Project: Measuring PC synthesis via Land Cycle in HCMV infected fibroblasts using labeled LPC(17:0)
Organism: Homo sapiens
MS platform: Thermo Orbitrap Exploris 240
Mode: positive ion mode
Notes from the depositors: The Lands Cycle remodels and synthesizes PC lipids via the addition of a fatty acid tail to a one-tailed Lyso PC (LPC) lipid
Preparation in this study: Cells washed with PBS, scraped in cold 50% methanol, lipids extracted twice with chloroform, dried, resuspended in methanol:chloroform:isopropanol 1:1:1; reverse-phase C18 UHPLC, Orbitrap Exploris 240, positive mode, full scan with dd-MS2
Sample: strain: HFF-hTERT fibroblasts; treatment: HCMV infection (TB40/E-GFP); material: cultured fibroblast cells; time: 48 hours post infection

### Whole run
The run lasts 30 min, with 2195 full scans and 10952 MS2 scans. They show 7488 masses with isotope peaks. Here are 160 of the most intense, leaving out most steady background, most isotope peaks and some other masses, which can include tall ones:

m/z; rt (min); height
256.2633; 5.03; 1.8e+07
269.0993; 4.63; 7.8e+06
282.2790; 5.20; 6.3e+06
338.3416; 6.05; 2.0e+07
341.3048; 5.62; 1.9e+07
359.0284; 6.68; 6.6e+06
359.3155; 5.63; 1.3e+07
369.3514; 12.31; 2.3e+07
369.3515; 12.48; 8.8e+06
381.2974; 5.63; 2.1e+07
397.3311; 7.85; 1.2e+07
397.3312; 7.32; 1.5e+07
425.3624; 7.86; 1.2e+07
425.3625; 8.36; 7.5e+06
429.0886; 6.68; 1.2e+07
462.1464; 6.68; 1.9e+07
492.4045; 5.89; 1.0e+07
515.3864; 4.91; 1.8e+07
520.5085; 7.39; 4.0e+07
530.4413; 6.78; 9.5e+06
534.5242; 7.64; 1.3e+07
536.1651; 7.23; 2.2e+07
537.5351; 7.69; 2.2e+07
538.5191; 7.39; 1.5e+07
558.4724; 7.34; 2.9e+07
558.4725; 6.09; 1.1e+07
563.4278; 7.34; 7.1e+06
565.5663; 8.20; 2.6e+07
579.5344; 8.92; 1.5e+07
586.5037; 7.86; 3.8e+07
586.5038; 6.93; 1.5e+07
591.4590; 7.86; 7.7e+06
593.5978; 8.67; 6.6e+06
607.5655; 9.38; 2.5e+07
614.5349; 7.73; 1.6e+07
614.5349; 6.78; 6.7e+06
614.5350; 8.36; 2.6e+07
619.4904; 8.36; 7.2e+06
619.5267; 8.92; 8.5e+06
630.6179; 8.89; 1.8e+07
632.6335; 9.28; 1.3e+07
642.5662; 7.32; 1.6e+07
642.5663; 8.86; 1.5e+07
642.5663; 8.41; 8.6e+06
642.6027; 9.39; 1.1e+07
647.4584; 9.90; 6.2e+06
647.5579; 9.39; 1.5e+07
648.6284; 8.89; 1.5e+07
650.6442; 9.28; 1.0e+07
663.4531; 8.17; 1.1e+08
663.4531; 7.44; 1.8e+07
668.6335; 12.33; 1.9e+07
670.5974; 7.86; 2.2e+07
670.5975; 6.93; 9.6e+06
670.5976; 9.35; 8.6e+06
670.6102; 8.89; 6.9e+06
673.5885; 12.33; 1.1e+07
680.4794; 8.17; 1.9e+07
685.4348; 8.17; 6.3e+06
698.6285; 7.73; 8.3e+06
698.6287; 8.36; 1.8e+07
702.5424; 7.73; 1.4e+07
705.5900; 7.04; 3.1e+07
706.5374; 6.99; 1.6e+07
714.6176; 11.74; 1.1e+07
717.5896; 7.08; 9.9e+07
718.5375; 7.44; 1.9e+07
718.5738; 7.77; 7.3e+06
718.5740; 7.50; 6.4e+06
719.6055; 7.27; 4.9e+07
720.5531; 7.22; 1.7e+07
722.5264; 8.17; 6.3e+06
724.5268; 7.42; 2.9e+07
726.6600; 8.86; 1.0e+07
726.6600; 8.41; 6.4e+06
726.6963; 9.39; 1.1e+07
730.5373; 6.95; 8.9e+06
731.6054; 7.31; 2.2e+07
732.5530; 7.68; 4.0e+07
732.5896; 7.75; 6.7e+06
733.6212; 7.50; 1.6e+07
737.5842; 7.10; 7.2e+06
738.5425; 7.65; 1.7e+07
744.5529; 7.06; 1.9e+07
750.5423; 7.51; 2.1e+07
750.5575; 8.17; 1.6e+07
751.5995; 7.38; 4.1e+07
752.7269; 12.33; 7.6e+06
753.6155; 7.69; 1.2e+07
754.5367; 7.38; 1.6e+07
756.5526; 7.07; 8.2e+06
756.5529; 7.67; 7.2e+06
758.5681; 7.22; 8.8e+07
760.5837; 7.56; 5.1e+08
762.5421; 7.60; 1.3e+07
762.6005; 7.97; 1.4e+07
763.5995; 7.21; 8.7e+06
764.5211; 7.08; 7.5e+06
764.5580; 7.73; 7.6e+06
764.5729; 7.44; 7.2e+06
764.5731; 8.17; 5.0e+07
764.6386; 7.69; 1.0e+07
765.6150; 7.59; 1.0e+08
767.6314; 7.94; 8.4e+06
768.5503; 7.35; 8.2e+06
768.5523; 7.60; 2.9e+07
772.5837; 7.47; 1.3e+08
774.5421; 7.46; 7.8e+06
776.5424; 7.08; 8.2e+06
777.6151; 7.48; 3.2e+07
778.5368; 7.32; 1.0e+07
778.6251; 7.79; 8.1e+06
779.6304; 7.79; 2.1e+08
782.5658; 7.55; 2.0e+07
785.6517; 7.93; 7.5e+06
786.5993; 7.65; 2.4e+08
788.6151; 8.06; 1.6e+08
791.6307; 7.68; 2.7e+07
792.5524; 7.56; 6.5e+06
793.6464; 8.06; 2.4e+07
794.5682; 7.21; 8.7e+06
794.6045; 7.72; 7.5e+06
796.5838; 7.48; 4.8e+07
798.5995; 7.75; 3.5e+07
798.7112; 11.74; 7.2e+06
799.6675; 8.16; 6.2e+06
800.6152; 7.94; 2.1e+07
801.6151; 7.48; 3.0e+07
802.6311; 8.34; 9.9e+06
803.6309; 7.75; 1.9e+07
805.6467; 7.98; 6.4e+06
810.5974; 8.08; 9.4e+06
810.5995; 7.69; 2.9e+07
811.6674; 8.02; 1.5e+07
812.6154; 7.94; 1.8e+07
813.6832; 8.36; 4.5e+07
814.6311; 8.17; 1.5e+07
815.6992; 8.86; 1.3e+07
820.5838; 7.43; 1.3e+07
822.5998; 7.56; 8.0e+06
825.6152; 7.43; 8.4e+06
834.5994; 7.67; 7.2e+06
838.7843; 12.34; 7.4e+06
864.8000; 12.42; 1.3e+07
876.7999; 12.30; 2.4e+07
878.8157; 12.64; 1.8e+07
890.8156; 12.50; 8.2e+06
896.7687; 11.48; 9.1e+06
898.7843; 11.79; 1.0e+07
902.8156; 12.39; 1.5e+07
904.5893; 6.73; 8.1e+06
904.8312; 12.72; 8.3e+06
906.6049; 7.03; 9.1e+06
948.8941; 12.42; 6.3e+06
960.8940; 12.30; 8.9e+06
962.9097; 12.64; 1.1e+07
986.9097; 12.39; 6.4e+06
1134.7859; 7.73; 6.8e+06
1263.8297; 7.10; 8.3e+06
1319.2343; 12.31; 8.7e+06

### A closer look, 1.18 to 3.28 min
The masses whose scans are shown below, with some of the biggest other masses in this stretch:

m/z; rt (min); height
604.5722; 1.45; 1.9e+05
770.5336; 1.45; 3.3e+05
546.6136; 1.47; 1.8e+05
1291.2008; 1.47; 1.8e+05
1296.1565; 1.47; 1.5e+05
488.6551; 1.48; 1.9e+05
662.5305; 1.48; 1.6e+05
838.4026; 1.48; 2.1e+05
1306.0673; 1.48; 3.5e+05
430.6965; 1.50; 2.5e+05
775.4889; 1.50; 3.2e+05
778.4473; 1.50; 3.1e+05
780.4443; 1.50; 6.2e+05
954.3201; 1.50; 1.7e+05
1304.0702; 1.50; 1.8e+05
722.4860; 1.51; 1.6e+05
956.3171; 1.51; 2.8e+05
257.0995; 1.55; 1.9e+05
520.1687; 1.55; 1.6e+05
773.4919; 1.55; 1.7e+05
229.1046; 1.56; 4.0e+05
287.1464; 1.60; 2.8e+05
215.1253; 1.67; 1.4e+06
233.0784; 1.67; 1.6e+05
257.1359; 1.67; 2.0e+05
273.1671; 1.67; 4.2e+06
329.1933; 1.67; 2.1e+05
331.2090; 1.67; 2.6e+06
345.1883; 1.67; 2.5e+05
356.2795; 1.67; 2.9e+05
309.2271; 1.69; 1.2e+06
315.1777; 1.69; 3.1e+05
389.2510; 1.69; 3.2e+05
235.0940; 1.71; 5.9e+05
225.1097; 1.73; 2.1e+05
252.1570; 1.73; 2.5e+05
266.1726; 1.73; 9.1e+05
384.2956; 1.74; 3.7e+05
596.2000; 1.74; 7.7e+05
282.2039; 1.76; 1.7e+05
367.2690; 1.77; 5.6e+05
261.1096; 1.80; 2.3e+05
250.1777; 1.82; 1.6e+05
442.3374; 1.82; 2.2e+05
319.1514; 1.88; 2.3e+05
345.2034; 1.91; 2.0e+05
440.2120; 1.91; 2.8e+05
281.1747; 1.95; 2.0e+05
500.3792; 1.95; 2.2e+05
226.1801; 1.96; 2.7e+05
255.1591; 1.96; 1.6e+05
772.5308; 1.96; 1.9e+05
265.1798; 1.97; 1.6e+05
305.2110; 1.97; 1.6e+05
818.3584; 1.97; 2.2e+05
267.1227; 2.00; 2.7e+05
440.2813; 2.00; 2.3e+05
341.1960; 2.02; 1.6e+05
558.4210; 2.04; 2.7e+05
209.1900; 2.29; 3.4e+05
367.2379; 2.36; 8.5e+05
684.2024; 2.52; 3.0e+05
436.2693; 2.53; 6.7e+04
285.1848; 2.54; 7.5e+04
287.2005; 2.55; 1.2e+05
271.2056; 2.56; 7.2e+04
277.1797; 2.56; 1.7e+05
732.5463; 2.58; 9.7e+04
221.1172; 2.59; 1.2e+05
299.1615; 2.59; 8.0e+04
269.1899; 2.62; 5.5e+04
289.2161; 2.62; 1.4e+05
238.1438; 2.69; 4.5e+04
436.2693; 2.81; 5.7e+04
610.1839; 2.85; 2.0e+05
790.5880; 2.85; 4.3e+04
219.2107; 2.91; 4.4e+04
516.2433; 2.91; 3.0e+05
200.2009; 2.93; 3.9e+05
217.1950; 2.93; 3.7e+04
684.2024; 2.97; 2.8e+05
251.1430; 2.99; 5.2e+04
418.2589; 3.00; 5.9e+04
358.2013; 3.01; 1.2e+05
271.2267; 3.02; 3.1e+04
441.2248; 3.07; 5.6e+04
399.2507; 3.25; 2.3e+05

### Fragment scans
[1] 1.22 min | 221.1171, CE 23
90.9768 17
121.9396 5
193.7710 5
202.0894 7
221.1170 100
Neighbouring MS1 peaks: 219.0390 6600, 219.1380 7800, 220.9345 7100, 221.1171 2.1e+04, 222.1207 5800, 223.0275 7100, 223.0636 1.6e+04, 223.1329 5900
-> Ion formula probably C13H17O3+. Possibly formed in the source.

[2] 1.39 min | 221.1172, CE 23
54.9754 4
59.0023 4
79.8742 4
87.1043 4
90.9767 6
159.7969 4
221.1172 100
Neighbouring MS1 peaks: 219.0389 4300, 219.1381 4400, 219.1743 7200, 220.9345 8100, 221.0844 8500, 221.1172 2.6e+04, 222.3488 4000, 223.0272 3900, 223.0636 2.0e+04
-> Ion formula probably C13H17O3+. Possibly formed in the source.

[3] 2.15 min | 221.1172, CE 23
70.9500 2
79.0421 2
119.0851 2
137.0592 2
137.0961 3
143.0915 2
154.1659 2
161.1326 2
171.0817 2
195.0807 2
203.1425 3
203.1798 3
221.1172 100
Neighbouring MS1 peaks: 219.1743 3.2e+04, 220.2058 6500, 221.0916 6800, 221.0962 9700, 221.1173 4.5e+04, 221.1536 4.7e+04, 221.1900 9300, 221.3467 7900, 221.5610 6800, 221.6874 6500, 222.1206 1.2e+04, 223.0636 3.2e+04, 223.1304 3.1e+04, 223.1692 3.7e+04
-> Ion formula probably C13H17O3+. The spectrum may be mixed.

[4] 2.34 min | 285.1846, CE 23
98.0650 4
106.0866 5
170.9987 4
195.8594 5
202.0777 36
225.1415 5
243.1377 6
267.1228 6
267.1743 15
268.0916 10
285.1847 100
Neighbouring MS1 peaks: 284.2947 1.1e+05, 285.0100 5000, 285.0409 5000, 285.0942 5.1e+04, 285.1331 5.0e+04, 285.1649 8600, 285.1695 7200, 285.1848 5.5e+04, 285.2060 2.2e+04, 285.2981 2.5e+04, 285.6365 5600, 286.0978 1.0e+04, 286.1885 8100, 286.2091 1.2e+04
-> Ion formula probably C19H25O2+. This scan alone may not settle the call. The spectrum may be mixed.

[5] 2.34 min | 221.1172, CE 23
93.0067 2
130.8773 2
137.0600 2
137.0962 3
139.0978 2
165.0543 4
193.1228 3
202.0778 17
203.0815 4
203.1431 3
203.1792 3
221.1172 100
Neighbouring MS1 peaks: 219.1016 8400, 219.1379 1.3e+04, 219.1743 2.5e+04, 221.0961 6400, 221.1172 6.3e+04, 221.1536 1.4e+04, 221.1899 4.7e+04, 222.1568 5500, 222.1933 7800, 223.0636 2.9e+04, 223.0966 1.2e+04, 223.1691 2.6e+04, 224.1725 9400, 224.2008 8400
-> Ion formula probably C13H17O3+. This scan alone may not settle the call. The spectrum may be mixed.

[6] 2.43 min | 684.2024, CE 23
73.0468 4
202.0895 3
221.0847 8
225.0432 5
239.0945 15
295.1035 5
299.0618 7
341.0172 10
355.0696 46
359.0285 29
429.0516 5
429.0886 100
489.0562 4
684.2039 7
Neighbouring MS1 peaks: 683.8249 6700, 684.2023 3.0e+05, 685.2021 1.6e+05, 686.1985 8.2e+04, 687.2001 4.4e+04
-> Likely siloxane background ion.

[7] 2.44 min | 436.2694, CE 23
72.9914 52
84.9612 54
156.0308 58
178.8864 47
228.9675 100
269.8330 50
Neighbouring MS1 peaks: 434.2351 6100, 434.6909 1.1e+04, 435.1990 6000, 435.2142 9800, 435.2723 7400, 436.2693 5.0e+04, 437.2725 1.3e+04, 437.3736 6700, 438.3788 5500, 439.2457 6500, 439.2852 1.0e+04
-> Ion formula probably C24H38NO6+. Another ion of the same compound would help confirm this. Some main peaks are unassigned, so the spectrum may be mixed.

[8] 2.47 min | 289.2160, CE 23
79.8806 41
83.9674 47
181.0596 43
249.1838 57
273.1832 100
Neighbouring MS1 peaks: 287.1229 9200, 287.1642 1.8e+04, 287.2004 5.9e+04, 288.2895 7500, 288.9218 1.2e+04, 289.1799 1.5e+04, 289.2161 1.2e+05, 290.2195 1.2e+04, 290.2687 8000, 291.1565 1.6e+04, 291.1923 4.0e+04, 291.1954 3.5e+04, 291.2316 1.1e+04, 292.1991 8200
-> Ion formula probably C19H29O2+.

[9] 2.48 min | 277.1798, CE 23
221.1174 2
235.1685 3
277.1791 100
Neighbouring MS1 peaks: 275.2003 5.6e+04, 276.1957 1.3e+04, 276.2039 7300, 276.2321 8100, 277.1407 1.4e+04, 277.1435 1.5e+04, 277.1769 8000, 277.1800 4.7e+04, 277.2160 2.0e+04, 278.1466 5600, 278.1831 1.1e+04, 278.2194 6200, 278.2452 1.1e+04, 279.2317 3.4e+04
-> The ion is C17H25O3+. This scan alone may not settle the call. The spectrum may be mixed.
Peak formulas, by exact mass:
- m/z 221.1174 C13H17O3+ loss of C4H8
- m/z 235.1685 C15H23O2+ loss of C2H2O
- m/z 277.1791 C17H25O3+ precursor

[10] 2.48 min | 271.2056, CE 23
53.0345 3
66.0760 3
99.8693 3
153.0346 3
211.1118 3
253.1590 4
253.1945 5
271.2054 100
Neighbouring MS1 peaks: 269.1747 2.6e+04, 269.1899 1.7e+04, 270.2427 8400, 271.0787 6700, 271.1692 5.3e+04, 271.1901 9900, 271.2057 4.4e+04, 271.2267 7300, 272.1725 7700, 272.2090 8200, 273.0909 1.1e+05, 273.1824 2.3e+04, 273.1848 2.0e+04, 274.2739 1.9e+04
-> The ion is C19H27O+. This scan alone may not settle the call. The spectrum may be mixed.

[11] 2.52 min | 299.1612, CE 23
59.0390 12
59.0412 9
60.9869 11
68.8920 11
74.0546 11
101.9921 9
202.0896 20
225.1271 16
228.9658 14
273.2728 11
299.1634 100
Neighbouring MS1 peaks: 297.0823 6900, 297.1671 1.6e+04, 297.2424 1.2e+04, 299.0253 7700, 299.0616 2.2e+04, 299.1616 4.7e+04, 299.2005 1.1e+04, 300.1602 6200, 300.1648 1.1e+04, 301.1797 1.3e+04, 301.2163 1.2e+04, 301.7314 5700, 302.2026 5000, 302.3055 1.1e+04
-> Ion formula probably C17H24NaO3+. Another ion of the same compound would help confirm this.

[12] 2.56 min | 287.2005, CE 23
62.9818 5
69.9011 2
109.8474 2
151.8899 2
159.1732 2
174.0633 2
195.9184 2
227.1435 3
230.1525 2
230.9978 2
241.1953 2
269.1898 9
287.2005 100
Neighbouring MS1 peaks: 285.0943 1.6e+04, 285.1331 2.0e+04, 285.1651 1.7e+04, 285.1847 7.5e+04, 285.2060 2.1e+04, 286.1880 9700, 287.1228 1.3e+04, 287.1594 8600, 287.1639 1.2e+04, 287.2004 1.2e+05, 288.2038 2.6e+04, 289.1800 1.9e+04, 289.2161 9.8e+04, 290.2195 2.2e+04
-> Ion formula probably C19H27O2+.

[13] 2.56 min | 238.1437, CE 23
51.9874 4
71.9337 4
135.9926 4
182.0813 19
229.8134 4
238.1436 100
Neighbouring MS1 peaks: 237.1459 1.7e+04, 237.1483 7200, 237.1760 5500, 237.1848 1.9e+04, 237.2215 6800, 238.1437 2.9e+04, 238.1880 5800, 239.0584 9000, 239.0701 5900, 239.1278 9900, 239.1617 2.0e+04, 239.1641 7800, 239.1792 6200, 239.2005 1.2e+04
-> Ion formula probably C13H20NO3+.
Peak formulas, by exact mass:
- m/z 182.0813 C9H12NO3+ loss of C4H8
- m/z 238.1436 C13H20NO3+ precursor

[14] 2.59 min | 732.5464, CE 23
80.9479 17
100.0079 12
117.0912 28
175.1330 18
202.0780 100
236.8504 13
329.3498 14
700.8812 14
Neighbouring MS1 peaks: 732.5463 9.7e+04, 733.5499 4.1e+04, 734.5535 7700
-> [M+NH4]+ of C36H74O13; best candidate, uncertain: PPG (12), CC(O)COC(C)COC(C)COC(C)COC(C)COC(C)COC(C)COC(C)COC(C)COC(C)COC(C)COC(C)CO. This scan alone may not settle the call.
Peak formulas, by exact mass:
- m/z 117.0912 C6H13O2+
- m/z 175.1330 C9H19O3+
- m/z 202.0780 C16H10+•
Structure candidates for C36H74O13 [M+NH4]+, most likely first:
- PPG (12), CC(O)COC(C)COC(C)COC(C)COC(C)COC(C)COC(C)COC(C)COC(C)COC(C)COC(C)COC(C)CO 0.50
- none of these 0.50

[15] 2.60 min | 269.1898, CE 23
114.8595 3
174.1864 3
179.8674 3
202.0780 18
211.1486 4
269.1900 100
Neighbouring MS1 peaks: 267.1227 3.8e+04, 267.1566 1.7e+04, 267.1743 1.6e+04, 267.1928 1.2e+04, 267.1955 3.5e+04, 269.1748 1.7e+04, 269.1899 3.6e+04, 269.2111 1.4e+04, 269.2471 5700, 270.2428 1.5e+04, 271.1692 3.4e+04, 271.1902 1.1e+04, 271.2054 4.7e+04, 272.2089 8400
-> Appears at about the same time as scan 12, which has this ion among its fragments, so it may be a piece formed before the scan. Without that clue: Ion formula probably C19H25O+. Another ion of the same compound would help confirm this. The spectrum may be mixed.

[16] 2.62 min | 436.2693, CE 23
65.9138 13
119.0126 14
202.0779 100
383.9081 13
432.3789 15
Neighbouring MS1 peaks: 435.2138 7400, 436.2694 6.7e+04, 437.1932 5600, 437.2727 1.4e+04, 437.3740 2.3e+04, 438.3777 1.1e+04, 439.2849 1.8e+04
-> Ion formula probably C24H38NO6+.
Peak formulas, by exact mass:
- m/z 202.0779 C16H10+•

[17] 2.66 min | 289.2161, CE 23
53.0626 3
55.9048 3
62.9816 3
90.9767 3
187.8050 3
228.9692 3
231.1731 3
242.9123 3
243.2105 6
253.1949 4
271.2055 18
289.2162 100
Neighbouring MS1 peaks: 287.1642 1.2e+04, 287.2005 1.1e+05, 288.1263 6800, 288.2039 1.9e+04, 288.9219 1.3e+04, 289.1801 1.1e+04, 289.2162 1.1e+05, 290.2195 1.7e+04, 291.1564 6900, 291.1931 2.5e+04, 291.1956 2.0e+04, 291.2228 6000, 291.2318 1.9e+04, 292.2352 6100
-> The ion is C19H29O2+.
Peak formulas, by exact mass:
- m/z 243.2105 C18H27+ loss of CH2O2
- m/z 253.1949 C19H25+ loss of 2 H2O
- m/z 271.2055 C19H27O+ loss of H2O
- m/z 289.2162 C19H29O2+ precursor
Structure candidates for C19H28O2 [M+H]+, most likely first:
- 18-Methyl-19-nortestosterone, CCC12CCC3C4CCC(=O)C=C4CCC3C1CCC2O 0.28
- Dehydroepiandrosterone, CC12CCC3C(CC=C4CC(O)CCC43C)C1CCC2=O 0.18
- Normethandrone, CC1(O)CCC2C3CCC4=CC(=O)CCC4C3CCC21C 0.10
- Trestolone, CC1CC2=CC(=O)CCC2C2CCC3(C)C(O)CCC3C12 0.08
- none of these 0.36

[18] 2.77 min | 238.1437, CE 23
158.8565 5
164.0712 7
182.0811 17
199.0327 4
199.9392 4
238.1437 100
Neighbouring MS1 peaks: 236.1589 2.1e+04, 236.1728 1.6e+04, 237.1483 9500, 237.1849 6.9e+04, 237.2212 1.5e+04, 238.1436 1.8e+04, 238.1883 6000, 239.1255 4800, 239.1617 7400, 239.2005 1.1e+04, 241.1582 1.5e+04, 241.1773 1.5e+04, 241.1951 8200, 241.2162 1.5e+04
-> C13H20NO3+; most likely C13H19NO3 as [M+H]+. No structure assigned.
Peak formulas, by exact mass:
- m/z 164.0712 C9H10NO2+ loss of C4H10O
- m/z 182.0811 C9H12NO3+ loss of C4H8
- m/z 238.1437 C13H20NO3+ precursor
Structure candidates for C13H19NO3 [M+H]+, most likely first:
- rhodoquinol, COc1c(N)c(O)c(C)c(CC=C(C)C)c1O 0.15
- tert-butyl 4-acetyl-3,5-dimethyl-1H-pyrrole-2-carboxylate, CC(=O)c1c(C)[nH]c(C(=O)OC(C)(C)C)c1C 0.04
- none of these 0.81

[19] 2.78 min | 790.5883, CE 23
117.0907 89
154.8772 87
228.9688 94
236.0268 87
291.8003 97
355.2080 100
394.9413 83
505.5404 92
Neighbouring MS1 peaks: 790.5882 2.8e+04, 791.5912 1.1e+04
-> Ion formula probably C39H84NO14+. This scan alone may not settle the call.

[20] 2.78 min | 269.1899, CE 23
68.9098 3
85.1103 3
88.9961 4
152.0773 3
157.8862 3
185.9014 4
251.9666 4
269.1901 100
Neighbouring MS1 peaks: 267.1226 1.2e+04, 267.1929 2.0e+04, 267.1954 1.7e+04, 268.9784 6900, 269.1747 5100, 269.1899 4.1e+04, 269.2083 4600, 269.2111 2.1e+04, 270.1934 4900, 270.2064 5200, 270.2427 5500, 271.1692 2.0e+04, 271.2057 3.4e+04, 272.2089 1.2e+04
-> This mass peaks at the same time as that of scan 12, which has this ion among its fragments, so it may be a piece formed before the scan. Going by this scan only: Ion formula probably C19H25O+. Another ion of the same compound would help confirm this.

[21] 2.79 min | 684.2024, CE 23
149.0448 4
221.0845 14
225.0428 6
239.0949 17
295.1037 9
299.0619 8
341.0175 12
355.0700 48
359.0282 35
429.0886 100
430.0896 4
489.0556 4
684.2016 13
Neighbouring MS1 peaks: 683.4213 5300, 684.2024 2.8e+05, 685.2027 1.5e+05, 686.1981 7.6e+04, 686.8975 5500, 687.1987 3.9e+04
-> Likely siloxane background ion.

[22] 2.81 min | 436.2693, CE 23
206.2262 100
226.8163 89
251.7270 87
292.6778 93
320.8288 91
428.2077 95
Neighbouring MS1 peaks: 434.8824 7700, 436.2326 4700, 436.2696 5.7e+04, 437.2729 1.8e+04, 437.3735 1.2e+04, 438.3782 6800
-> Ion formula probably C24H38NO6+. Another ion of the same compound would help confirm this. Some main peaks are unassigned, so the spectrum may be mixed.

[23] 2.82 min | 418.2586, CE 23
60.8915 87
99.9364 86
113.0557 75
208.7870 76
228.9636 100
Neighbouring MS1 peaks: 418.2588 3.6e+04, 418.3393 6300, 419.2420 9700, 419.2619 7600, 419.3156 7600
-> Ion formula probably C24H36NO5+. Some main peaks are unassigned, so the spectrum may be mixed.

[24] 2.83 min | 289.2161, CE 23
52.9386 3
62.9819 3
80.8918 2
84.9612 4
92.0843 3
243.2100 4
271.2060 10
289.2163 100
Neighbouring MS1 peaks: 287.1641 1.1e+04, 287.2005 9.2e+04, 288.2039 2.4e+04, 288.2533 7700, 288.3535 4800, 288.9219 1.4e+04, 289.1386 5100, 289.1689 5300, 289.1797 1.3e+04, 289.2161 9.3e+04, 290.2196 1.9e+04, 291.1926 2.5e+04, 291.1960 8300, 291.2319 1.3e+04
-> The ion is C19H29O2+.

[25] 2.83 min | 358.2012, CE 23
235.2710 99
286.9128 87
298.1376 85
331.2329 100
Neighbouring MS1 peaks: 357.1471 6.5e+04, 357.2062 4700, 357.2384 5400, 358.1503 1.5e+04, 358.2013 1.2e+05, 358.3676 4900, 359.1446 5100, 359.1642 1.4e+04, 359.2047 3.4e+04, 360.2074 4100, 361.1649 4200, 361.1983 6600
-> Ion formula probably C21H28NO4+.

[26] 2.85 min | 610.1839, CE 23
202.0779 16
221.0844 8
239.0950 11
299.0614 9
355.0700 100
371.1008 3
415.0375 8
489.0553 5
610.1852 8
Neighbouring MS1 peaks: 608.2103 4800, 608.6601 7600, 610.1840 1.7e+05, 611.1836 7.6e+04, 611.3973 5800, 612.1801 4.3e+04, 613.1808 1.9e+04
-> Likely siloxane background ion.

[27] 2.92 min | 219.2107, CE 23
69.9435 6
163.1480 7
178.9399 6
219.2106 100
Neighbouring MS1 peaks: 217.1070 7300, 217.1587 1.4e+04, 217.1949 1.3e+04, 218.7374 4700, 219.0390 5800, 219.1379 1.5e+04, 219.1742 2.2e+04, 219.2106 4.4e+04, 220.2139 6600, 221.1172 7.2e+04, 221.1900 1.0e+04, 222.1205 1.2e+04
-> Ion formula probably C16H27+. The spectrum may be mixed.

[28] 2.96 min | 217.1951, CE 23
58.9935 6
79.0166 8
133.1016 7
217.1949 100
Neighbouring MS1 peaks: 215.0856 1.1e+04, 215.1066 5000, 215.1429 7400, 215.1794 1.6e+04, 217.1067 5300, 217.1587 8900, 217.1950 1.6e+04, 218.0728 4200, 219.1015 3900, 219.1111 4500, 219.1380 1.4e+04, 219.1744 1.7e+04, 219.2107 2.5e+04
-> Ion formula probably C16H25+. Another ion of the same compound would help confirm this.

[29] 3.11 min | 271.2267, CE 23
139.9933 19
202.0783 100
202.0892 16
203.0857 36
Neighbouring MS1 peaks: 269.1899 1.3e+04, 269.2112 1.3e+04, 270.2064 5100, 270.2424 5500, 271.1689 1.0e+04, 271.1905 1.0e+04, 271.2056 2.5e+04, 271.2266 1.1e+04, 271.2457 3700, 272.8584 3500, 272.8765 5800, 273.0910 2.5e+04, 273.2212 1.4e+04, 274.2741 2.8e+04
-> Ion formula probably C16H31O3+. Another ion of the same compound would help confirm this. The spectrum may be mixed.

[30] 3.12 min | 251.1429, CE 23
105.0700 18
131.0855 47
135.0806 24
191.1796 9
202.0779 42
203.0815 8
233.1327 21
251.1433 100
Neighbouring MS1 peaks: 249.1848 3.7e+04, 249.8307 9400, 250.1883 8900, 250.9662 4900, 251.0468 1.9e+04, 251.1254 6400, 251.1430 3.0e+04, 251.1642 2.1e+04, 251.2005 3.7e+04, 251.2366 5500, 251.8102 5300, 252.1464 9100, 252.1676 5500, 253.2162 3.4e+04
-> The ion is C18H19O+.
Peak formulas, by exact mass:
- m/z 105.0700 C8H9+ loss of C10H10O
- m/z 131.0855 C10H11+ loss of C8H8O
- m/z 135.0806 C9H11O+ loss of C9H8
- m/z 233.1327 C18H17+ loss of H2O
- m/z 251.1433 C18H19O+ precursor

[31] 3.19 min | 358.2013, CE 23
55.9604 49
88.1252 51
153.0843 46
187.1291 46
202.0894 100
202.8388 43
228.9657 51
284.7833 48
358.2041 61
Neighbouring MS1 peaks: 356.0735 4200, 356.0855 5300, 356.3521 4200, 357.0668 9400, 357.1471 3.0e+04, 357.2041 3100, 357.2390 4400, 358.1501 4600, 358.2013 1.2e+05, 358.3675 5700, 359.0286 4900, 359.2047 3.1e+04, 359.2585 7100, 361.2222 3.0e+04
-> Ion formula probably C21H28NO4+. This scan alone may not settle the call. Some main peaks are unassigned, so the spectrum may be mixed.

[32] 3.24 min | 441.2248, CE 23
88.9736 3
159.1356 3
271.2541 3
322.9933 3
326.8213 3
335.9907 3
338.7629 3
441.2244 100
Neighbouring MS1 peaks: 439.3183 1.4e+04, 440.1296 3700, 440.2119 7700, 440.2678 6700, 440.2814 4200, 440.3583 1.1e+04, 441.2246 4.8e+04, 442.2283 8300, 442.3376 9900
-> Ion formula probably C24H34NaO6+. This scan alone may not settle the call.

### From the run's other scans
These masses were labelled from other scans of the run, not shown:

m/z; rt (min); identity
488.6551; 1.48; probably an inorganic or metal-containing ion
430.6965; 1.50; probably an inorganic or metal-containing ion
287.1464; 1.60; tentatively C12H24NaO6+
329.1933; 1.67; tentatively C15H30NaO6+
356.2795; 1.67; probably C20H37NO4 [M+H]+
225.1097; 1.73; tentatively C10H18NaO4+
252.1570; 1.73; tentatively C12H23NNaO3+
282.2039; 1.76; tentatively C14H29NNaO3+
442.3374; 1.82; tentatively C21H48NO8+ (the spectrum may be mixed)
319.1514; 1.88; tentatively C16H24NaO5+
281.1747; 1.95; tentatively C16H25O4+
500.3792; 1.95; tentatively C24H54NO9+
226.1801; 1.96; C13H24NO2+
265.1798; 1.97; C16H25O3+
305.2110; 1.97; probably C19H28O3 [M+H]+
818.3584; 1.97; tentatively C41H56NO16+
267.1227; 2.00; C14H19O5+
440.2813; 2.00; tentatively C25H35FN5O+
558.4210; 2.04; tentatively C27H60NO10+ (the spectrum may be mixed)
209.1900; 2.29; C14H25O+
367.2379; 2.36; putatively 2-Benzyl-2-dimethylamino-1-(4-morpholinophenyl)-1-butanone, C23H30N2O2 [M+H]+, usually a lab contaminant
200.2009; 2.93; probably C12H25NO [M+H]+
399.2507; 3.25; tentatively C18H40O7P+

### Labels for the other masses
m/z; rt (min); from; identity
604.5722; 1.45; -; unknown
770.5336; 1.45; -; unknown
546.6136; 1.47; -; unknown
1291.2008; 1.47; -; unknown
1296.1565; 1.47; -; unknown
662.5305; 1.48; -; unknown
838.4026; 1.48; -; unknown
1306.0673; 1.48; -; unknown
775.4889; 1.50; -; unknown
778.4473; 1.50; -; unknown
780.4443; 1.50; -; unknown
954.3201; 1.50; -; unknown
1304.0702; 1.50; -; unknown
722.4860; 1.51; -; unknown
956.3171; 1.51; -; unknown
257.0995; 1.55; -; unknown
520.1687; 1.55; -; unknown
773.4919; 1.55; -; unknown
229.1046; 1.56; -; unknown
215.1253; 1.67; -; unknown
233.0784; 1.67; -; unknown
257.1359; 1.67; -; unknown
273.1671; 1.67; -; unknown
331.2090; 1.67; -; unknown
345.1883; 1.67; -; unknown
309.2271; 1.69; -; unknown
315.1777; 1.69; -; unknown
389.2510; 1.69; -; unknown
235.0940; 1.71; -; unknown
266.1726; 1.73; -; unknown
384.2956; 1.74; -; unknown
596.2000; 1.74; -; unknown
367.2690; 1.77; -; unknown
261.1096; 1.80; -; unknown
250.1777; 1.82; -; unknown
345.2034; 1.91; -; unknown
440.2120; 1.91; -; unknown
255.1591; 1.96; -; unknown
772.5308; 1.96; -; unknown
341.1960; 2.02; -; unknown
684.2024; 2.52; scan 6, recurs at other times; probably a siloxane background ion (perhaps background, or a peak's tail)
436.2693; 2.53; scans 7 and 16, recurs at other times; tentatively C24H38NO6+ (the spectrum may be mixed) (perhaps background, or a peak's tail)
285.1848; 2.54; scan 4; tentatively C19H25O2+ (the spectrum may be mixed)
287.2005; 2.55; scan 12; tentatively C19H27O2+
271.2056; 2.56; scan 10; probably C19H27O+ (the spectrum may be mixed)
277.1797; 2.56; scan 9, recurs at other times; probably C17H25O3+ (the spectrum may be mixed) (perhaps background, or a peak's tail)
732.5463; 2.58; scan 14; tentatively PPG (12), C36H74O13 [M+NH4]+, usually a lab contaminant
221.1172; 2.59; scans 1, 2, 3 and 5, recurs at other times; tentatively C13H17O3+ (perhaps background, or a peak's tail)
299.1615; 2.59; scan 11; tentatively C17H24NaO3+
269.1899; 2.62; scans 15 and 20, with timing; C19H25O+, probably an in-source fragment of the molecule that gives 287.2005 (tentatively C19H27O2+)
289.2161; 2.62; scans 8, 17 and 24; tentatively C19H29O2+
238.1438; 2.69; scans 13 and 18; probably C13H19NO3 [M+H]+
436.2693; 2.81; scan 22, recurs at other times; tentatively C24H38NO6+ (the spectrum may be mixed) (perhaps background, or a peak's tail)
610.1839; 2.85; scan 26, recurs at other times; probably a siloxane background ion (perhaps background, or a peak's tail)
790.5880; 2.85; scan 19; tentatively C39H84NO14+
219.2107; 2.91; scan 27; tentatively C16H27+ (the spectrum may be mixed)
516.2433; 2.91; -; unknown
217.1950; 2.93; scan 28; tentatively C16H25+
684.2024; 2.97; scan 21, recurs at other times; probably a siloxane background ion (perhaps background, or a peak's tail)
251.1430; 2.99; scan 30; C18H19O+
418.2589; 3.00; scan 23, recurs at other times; tentatively C24H36NO5+ (the spectrum may be mixed) (perhaps background, or a peak's tail)
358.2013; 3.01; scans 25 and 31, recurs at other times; tentatively C21H28NO4+ (perhaps background, or a peak's tail)
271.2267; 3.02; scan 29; tentatively C16H31O3+ (the spectrum may be mixed)
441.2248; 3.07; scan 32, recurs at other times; tentatively C24H34NaO6+ (perhaps background, or a peak's tail)